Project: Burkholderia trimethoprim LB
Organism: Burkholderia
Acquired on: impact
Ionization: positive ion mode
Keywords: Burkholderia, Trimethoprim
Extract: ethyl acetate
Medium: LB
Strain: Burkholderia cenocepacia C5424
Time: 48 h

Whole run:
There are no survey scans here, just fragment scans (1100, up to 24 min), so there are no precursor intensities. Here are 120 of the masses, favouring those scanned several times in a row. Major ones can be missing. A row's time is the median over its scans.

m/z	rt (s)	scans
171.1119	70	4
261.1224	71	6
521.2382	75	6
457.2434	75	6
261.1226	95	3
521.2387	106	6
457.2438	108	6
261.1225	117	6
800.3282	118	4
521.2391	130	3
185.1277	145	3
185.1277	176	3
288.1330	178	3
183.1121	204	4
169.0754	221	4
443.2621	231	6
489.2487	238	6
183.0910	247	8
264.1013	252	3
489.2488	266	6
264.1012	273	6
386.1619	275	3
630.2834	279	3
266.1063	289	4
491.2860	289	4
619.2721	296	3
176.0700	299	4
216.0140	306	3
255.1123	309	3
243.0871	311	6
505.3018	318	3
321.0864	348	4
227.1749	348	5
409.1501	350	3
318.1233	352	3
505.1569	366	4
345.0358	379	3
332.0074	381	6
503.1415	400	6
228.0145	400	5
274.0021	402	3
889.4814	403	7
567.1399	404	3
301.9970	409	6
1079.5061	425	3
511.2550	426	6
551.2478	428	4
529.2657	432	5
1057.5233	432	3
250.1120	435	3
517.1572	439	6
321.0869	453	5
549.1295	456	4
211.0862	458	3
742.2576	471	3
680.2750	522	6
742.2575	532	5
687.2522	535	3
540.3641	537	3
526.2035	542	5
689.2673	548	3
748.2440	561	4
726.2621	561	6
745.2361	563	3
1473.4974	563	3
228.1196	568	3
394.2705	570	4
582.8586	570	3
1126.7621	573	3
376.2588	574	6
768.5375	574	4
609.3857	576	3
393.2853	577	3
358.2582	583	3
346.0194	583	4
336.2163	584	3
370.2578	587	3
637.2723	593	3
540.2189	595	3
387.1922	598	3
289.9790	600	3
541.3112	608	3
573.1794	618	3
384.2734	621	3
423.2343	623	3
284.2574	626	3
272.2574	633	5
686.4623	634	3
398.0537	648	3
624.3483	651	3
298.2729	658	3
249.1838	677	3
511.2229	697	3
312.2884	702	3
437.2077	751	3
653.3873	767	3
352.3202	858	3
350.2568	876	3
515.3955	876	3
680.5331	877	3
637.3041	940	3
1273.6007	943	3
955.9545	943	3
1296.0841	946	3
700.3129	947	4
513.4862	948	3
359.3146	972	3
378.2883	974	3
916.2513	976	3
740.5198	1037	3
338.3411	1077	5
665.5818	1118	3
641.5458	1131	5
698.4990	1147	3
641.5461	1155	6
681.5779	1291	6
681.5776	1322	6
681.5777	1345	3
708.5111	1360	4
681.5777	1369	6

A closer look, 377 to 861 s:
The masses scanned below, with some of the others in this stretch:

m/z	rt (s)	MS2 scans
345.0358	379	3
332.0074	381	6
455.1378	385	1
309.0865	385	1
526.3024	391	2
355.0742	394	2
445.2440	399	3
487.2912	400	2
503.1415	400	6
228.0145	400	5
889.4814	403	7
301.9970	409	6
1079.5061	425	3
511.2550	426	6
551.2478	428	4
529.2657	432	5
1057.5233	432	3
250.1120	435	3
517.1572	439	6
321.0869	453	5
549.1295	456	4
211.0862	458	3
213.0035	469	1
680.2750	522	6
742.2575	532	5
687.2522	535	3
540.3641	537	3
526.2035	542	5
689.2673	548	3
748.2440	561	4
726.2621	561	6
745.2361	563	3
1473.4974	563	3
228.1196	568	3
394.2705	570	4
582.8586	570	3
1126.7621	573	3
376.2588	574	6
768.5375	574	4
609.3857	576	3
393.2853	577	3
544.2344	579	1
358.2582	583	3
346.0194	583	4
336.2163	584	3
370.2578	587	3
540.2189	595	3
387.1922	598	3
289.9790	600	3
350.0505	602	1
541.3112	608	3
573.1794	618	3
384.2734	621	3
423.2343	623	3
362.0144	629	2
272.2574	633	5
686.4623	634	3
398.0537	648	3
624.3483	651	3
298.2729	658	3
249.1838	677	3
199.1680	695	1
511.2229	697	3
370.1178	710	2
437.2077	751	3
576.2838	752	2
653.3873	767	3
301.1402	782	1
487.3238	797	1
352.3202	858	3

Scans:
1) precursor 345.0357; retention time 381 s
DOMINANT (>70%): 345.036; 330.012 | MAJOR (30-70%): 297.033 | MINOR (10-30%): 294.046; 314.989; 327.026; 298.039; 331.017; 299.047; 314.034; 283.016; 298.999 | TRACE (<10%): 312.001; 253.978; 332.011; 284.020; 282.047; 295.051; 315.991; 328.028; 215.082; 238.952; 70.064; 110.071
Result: Candidate ion formulas, none certain: C16H13N2O3S2+ 0.21. Losses from the precursor: H2O to 327.026, CH4S to 297.033.

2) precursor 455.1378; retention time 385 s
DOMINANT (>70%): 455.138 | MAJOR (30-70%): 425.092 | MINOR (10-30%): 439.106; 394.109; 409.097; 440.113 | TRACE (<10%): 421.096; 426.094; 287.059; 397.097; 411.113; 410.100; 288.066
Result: Candidate ion formulas, none certain: C17H27O14+ 0.75. If right, neutral C17H26O14, [M+H]+. Under C17H27O14+: assigned product ions: 439.106 C16H23O14+, 425.092 C15H21O14+, 421.096 C16H21O13+, 411.113 C15H23O13+, 409.097 C15H21O13+, 397.097 C14H21O13+, 287.059 C8H15O11+.

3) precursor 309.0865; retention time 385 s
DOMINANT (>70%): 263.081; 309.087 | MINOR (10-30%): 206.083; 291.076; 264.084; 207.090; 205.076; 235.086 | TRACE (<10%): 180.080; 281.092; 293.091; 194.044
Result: Likely Flazin, O=C(O)c1cc2c([nH]c3ccccc32)c(-c2ccc(CO)o2)n1 (C17H12N2O4, [M+H]+). Likely class: Harmala alkaloids.
Peaks:
309.087 = C17H13N2O4+ precursor
291.076 = C17H11N2O3+ (loss of H2O)
281.092 = C16H13N2O3+ (loss of CO)
263.081 = C16H11N2O2+ (loss of CH2O2)
235.086 = C15H11N2O+ (loss of C2H2O3)
206.083 = C14H10N2+•
205.076 = C14H9N2+ (loss of C3H4O4)
194.044 = C9H8NO4+ (loss of C8H5N)
180.080 = C13H10N+ (loss of C4H3NO4)
Possible structures for C17H12N2O4 [M+H]+ (probability):
Flazin, O=C(O)c1cc2c([nH]c3ccccc32)c(-c2ccc(CO)o2)n1 0.80
something else 0.20

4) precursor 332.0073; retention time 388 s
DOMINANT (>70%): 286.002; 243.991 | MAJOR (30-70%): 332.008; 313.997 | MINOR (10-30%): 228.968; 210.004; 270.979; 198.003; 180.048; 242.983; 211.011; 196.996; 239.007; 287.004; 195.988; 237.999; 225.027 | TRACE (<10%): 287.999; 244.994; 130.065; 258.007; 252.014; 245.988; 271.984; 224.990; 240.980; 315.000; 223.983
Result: Losses from the precursor: H2O to 313.997, CH2O2 to 286.002. By mass alone: 130.065 C9H8N+.

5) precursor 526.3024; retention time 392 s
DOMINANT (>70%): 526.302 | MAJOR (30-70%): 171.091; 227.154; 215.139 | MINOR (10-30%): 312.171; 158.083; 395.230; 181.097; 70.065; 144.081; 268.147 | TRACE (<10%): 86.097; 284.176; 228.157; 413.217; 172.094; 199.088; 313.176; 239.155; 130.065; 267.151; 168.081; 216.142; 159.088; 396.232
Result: Ion formula probably C28H40N5O5+.
Peaks:
526.302 = C28H40N5O5+ precursor
413.217 = C22H29N4O4+ (loss of C6H11NO)
284.176 = C19H24O2+•
227.154 = C15H19N2+
215.139 = C10H19N2O3+
181.097 = C9H13N2O2+
171.091 = C11H11N2+
168.081 = C12H10N+
158.083 = C10H10N2+•
144.081 = C10H10N+
130.065 = C9H8N+
86.097 = C5H12N+
70.065 = C4H8N+
Possible structures for C28H39N5O5 [M+H]+ (probability):
CC(C)CC1NC(C(=O)NCC(=O)N2CCCC2C(=O)NC(C(=O)O)C(C)C)Cc2c[nH]c3cccc1c23 (in silico) 0.11
something else 0.89

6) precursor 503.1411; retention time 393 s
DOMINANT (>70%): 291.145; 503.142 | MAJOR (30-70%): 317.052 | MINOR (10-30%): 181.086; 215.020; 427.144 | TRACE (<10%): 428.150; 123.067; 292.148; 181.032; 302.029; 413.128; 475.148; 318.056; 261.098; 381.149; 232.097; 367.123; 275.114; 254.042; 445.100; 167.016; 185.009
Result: Ion formula probably C23H27N4O5S2+. This scan alone may not settle the call.
Peaks:
503.142 = C23H27N4O5S2+ precursor
302.029 = C15H12NO2S2+
291.145 = C14H19N4O3+
181.086 = C10H13O3+
181.032 = C9H9O2S+
123.067 = C5H7N4+

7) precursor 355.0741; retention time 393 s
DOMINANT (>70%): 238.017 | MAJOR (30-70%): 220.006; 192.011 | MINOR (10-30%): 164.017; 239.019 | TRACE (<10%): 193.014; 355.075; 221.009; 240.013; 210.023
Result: Candidate ion formulas, none certain: C12H16N2NaO9+ 0.45.

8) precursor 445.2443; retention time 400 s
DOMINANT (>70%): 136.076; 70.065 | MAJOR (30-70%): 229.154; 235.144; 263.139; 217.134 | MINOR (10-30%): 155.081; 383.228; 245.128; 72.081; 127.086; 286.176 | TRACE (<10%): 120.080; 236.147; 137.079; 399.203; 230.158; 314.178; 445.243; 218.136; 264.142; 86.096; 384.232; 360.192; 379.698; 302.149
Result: By mass alone: 136.076 C8H10NO+, 127.086 C6H11N2O+, 120.080 C8H10N+, 72.081 C4H10N+, 70.065 C4H8N+. Possible markers: 136.076 (tyrosine immonium), 70.065 (proline immonium).

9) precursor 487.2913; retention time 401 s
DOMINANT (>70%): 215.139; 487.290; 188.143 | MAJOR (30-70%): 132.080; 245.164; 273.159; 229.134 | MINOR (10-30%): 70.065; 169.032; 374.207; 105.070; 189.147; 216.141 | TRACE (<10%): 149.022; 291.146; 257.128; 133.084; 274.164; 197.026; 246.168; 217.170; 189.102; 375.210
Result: Likely formula C26H38N4O5 ([M+H]+, ion C26H39N4O5+).
Peaks:
487.290 = C26H39N4O5+ precursor
374.207 = C20H28N3O4+ (loss of C6H11NO)
273.159 = C16H21N2O2+
257.128 = C15H17N2O2+
245.164 = C15H21N2O+
217.170 = C14H21N2+
215.139 = C10H19N2O3+
189.102 = C11H13N2O+
188.143 = C13H18N+
149.022 = C8H5O3+
132.080 = C9H10N+
105.070 = C8H9+
70.065 = C4H8N+

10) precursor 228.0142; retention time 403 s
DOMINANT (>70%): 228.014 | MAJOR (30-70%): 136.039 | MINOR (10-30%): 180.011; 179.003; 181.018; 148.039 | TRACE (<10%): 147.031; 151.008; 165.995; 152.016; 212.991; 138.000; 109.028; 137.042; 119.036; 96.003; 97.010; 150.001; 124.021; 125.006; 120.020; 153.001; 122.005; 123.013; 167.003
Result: Candidate ion formulas, none certain: C9H10NO2S2+ 0.88. If right, neutral C9H9NO2S2, [M+H]+. Under C9H10NO2S2+: fragments: 180.011 C8H6NO2S+, 165.995 C7H4NO2S+, 152.016 C7H6NOS+, 150.001 C7H4NOS+, 148.039 C8H6NO2+, 138.000 C6H4NOS+, 136.039 C7H6NO2+, 124.021 C6H6NS+, 109.028 C6H5O2+, 97.010 C5H5S+. Losses from the precursor: CH4S to 180.011.

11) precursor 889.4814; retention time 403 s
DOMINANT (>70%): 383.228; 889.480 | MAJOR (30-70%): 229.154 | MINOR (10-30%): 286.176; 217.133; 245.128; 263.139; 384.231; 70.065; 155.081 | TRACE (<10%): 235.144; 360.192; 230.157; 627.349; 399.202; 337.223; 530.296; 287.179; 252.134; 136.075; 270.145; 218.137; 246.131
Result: Tentatively CCC(C)C(NC(=O)C1CCCN1C(=O)CNC(=O)C1CCCN1C(=O)C(Cc1ccccc1)NC(=O)C1CCCN1C(=O)C(Cc1ccc(O)cc1)NC(=O)C(N)C(C)C)C(=O)O or a related isomer (C46H64N8O10, [M+H]+). Likely class: Carboxylic acids and derivatives.
Peaks:
889.480 = C46H65N8O10+ precursor
337.223 = C17H29N4O3+
263.139 = C14H19N2O3+
245.128 = C14H17N2O2+
235.144 = C13H19N2O2+
229.154 = C11H21N2O3+
217.133 = C13H17N2O+
155.081 = C7H11N2O2+
70.065 = C4H8N+
Possible structures for C46H64N8O10 [M+H]+ (probability):
CCC(C)C(NC(=O)C1CCCN1C(=O)CNC(=O)C1CCCN1C(=O)C(Cc1ccccc1)NC(=O)C1CCCN1C(=O)C(Cc1ccc(O)cc1)NC(=O)C(N)C(C)C)C(=O)O 0.38
something else 0.62

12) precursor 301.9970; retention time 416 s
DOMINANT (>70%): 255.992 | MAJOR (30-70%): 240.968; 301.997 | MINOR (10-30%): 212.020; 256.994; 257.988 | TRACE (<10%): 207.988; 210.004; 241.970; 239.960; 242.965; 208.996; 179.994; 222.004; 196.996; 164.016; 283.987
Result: Reads as metal adduct ion.

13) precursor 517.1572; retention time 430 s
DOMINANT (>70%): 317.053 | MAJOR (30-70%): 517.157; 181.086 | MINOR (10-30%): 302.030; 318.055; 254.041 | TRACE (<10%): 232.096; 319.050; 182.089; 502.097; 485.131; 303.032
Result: Likely formula C24H28N4O5S2 ([M+H]+, ion C24H29N4O5S2+).
Peaks:
517.157 = C24H29N4O5S2+ precursor
302.030 = C15H12NO2S2+
254.041 = C10H12N3OS2+
232.096 = C13H14NO3+
181.086 = C10H13O3+

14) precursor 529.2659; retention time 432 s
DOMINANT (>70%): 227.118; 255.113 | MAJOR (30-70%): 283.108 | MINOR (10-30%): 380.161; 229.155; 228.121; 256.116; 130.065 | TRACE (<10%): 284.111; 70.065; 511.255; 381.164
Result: Candidate ion formulas, none certain: C30H38N2NaO5+ 0.26. By mass alone: 130.065 C9H8N+, 70.065 C4H8N+.

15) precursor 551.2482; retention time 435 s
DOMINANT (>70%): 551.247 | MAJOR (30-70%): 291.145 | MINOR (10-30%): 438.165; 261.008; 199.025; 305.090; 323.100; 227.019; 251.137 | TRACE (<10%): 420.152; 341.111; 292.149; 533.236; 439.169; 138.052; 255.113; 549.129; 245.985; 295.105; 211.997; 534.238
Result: Ion formula probably C27H36N4NaO7+. This scan alone may not settle the call.
Peaks:
551.247 = C27H36N4NaO7+ precursor
533.236 = C27H34N4NaO6+ (loss of H2O)
420.152 = C21H23N3NaO5+ (loss of C6H13NO2)
305.090 = C18H13N2O3+
251.137 = C13H19N2O3+
138.052 = C5H9NNaO2+

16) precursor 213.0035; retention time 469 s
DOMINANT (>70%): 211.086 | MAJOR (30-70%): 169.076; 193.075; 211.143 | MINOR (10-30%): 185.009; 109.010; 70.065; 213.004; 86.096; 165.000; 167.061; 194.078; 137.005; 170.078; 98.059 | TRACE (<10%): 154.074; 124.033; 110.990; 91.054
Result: Losses from the precursor: CO to 185.009, CH4S to 165.000.

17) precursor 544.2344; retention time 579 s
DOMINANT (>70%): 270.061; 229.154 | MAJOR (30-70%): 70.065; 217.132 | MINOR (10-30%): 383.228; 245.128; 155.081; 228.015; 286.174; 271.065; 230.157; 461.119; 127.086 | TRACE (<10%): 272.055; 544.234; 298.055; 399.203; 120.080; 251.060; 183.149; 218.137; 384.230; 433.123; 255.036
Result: By mass alone: 120.080 C8H10N+, 70.065 C4H8N+. Possible markers: 70.065 (proline immonium).

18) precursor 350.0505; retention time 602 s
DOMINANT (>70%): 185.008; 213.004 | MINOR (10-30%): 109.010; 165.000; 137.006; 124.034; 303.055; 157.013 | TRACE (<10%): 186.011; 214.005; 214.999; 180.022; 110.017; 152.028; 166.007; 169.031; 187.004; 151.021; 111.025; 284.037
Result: Candidate ion formulas, none certain: C16H16NO4S2+ 0.49.

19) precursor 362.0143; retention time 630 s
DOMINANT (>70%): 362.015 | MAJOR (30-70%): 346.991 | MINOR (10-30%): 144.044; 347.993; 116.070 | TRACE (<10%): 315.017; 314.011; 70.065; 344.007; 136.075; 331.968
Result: Candidate ion formulas, none certain: C10H13NNaO10S+ 0.51; C16H12NO5S2+ 0.13. If right, neutral C10H13NO10S, [M+Na]+. Under C10H13NNaO10S+: assigned ions: 331.968 C8H7NNaO10S+, 314.011 C9H9NNaO10+, 136.075 C8H10NO+, 116.070 C5H10NO2+, 70.065 C4H8N+. Losses from the precursor: CH4S to 314.011.

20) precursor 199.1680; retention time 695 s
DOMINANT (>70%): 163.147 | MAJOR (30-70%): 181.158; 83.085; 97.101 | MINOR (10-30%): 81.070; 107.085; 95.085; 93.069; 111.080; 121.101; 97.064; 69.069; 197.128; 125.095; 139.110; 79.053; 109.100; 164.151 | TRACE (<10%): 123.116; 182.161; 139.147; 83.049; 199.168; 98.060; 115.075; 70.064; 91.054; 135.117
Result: Likely 5-Dodecanolide, CCCCCCCC1CCCC(=O)O1 (C12H22O2, [M+H]+). Likely class: Lactones.
Peaks:
199.168 = C12H23O2+ precursor
181.158 = C12H21O+ (loss of H2O)
163.147 = C12H19+ (loss of 2 H2O)
139.147 = C10H19+ (loss of C2H4O2)
139.110 = C9H15O+ (loss of C3H8O)
125.095 = C8H13O+ (loss of C4H10O)
123.116 = C9H15+ (loss of C3H8O2)
121.101 = C9H13+
115.075 = C6H11O2+ from *CC1CCCC(=O)O1
111.080 = C7H11O+ (loss of C5H12O)
109.100 = C8H13+ (loss of C4H10O2)
107.085 = C8H11+
97.101 = C7H13+ (loss of C5H10O2)
97.064 = C6H9O+ (loss of C6H14O)
95.085 = C7H11+ (loss of C5H12O2)
93.069 = C7H9+
91.054 = C7H7+
83.085 = C6H11+ (loss of C6H12O2)
83.049 = C5H7O+ (loss of C7H16O)
81.070 = C6H9+ (loss of C6H14O2)
79.053 = C6H7+
69.069 = C5H9+ (loss of C7H14O2)
Possible structures for C12H22O2 [M+H]+ (probability):
5-Dodecanolide, CCCCCCCC1CCCC(=O)O1 0.71
gamma-Dodecalactone, CCCCCCCCC1CCC(=O)O1 0.05
7-Hexyloxepan-2-one, CCCCCCC1CCCCC(=O)O1 0.05
something else 0.19

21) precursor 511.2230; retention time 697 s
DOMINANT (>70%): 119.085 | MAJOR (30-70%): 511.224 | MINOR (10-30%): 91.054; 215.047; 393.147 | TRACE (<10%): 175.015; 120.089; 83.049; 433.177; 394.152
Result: Ion formula probably C29H36O6P+.
Peaks:
511.224 = C29H36O6P+ precursor
433.177 = C23H30O6P+ (loss of C6H6)
215.047 = C9H12O4P+
175.015 = C6H8O4P+
119.085 = C9H11+
91.054 = C7H7+
83.049 = C5H7O+
Possible structures for C29H35O6P [M+H]+ (probability):
CC(C)(c1ccccc1)c1ccc(OP2(=O)OCC(CO)(CO)CO2)c(C(C)(C)c2ccccc2)c1 (in silico) 0.10
something else 0.90

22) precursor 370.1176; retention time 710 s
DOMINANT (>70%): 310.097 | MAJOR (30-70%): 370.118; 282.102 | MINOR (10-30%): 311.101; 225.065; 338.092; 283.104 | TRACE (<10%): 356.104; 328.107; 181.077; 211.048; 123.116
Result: Tentatively COC(=O)c1cc2c([nH]c3ccccc32)c(C(=O)c2c[nH]c3ccccc23)n1 or a related isomer (C22H15N3O3, [M+H]+).
Peaks:
370.118 = C22H16N3O3+ precursor
338.092 = C21H12N3O2+ (loss of CH4O)
328.107 = C20H14N3O2+ (loss of C2H2O)
310.097 = C20H12N3O+ (loss of C2H4O2)
282.102 = C19H12N3+ (loss of C3H4O3)
225.065 = C13H9N2O2+ (loss of C9H7NO)
Possible structures for C22H15N3O3 [M+H]+ (probability):
COC(=O)c1cc2c([nH]c3ccccc32)c(C(=O)c2c[nH]c3ccccc23)n1 0.41
COC(=O)c1cc2c([nH]c3ccccc32)c(=O)c(-c2c[nH]c3ccccc23)n1 (in silico) 0.06
something else 0.53

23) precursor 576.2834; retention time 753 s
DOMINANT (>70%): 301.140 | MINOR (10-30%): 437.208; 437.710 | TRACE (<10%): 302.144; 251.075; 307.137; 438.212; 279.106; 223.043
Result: Candidate ion formulas, none certain: C27H48NO8P2+ 0.09.

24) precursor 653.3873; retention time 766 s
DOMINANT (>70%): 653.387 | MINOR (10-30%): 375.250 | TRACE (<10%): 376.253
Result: Ion formula probably C32H59O13+. What was isolated is the M+2 isotope of that ion.

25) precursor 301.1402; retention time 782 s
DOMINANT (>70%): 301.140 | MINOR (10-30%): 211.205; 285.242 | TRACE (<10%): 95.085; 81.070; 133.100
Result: Ion formula probably C16H22NaO4+. This scan alone may not settle the call.

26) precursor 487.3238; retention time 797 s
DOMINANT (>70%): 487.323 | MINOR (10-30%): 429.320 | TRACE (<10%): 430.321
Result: Likely 3,6,9,12,15,18-Hexaoxatriacontanoic acid, CCCCCCCCCCCCOCCOCCOCCOCCOCCOCC(=O)O or a close isomer (C24H48O8, [M+Na]+). Likely class: Carboxylic acids and derivatives.
Peaks:
487.323 = C24H48NaO8+ precursor
429.320 = C24H45O6+

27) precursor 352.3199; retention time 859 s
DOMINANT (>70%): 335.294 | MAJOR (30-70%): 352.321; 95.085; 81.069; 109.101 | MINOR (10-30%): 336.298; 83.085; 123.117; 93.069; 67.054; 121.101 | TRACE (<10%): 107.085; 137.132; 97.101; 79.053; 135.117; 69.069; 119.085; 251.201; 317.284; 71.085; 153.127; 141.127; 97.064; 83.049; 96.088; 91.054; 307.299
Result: Tentatively the lipid FA 22:3 (C22H38O2, [M+NH4]+).
Peaks:
352.321 = C22H42NO2+ precursor
335.294 = C22H39O2+ (loss of NH3)
317.284 = C22H37O+ (loss of H2O + NH3)
251.201 = C16H27O2+ (loss of C6H15N)
153.127 = C10H17O+ (loss of C12H25NO)
141.127 = C9H17O+
137.132 = C10H17+
135.117 = C10H15+
123.117 = C9H15+
121.101 = C9H13+
119.085 = C9H11+
109.101 = C8H13+
107.085 = C8H11+
97.101 = C7H13+
97.064 = C6H9O+
95.085 = C7H11+
93.069 = C7H9+
91.054 = C7H7+
83.085 = C6H11+
83.049 = C5H7O+
81.069 = C6H9+
79.053 = C6H7+
71.085 = C5H11+
69.069 = C5H9+
67.054 = C5H7+

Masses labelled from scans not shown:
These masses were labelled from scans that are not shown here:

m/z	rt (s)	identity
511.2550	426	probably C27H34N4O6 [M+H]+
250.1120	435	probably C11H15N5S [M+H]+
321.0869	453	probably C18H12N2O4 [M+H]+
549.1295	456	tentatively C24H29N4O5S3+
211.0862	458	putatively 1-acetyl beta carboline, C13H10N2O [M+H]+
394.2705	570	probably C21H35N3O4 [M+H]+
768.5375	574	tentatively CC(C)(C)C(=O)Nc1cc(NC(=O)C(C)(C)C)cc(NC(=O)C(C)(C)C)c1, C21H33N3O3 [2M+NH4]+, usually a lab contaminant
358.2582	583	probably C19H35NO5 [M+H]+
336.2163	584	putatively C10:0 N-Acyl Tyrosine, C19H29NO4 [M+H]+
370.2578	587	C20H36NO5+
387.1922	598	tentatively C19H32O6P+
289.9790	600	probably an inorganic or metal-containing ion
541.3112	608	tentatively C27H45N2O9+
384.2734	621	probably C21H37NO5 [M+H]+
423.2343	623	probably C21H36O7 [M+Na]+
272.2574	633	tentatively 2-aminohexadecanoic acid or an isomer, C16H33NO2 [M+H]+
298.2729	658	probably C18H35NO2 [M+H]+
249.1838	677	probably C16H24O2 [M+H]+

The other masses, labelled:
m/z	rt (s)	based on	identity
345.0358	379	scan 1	not assigned
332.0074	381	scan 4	not assigned
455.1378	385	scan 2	not assigned
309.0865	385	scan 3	likely Flazin, C17H12N2O4 [M+H]+
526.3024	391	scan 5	tentatively C28H40N5O5+
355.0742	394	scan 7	not assigned
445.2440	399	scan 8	not assigned
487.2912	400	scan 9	probably C26H38N4O5 [M+H]+
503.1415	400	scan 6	tentatively C23H27N4O5S2+
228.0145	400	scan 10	not assigned
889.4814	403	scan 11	tentatively CCC(C)C(NC(=O)C1CCCN1C(=O)CNC(=O)C1CCCN1C(=O)C(Cc1ccccc1)NC(=O)C1CCCN1C(=O)C(Cc1ccc(O)cc1)NC(=O)C(N)C(C)C)C(=O)O or an isomer, C46H64N8O10 [M+H]+
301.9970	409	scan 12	probably a metal adduct ion
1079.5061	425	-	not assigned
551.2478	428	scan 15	tentatively C27H36N4NaO7+
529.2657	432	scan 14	not assigned
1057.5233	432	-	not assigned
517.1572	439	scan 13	probably C24H28N4O5S2 [M+H]+
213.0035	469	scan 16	not assigned
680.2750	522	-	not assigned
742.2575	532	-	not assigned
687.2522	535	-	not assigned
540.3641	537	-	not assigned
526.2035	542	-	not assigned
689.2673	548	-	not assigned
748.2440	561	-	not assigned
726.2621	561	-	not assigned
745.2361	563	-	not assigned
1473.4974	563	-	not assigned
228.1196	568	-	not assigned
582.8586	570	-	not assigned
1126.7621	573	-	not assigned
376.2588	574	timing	probably [M+H]+ of the molecule that gives 768.5375 (C21H33N3O3), usually a lab contaminant
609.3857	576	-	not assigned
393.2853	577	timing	probably [M+NH4]+ of the molecule that gives 768.5375 (C21H33N3O3), usually a lab contaminant
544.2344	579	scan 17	not assigned
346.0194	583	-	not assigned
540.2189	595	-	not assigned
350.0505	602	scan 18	not assigned
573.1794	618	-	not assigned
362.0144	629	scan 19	not assigned
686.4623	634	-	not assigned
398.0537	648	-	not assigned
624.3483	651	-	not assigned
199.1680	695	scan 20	likely 5-Dodecanolide, C12H22O2 [M+H]+
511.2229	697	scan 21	tentatively C29H36O6P+
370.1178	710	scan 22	tentatively COC(=O)c1cc2c([nH]c3ccccc32)c(C(=O)c2c[nH]c3ccccc23)n1 or an isomer, C22H15N3O3 [M+H]+
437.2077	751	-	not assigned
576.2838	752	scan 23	not assigned
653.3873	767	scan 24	perhaps an isotope peak of C32H59O13+
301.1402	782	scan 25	tentatively C16H22NaO4+
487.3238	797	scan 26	likely 3,6,9,12,15,18-Hexaoxatriacontanoic acid or an isomer, C24H48O8 [M+Na]+, usually a lab contaminant
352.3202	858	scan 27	tentatively FA 22:3, C22H38O2 [M+NH4]+

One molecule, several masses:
- At 574 s, 3 masses probably come from one molecule, tentatively CC(C)(C)C(=O)Nc1cc(NC(=O)C(C)(C)C)cc(NC(=O)C(C)(C)C)c1 (C21H33N3O3), usually a lab contaminant: 768.5375 [2M+NH4]+, 376.2588 [M+H]+ and 393.2853 [M+NH4]+.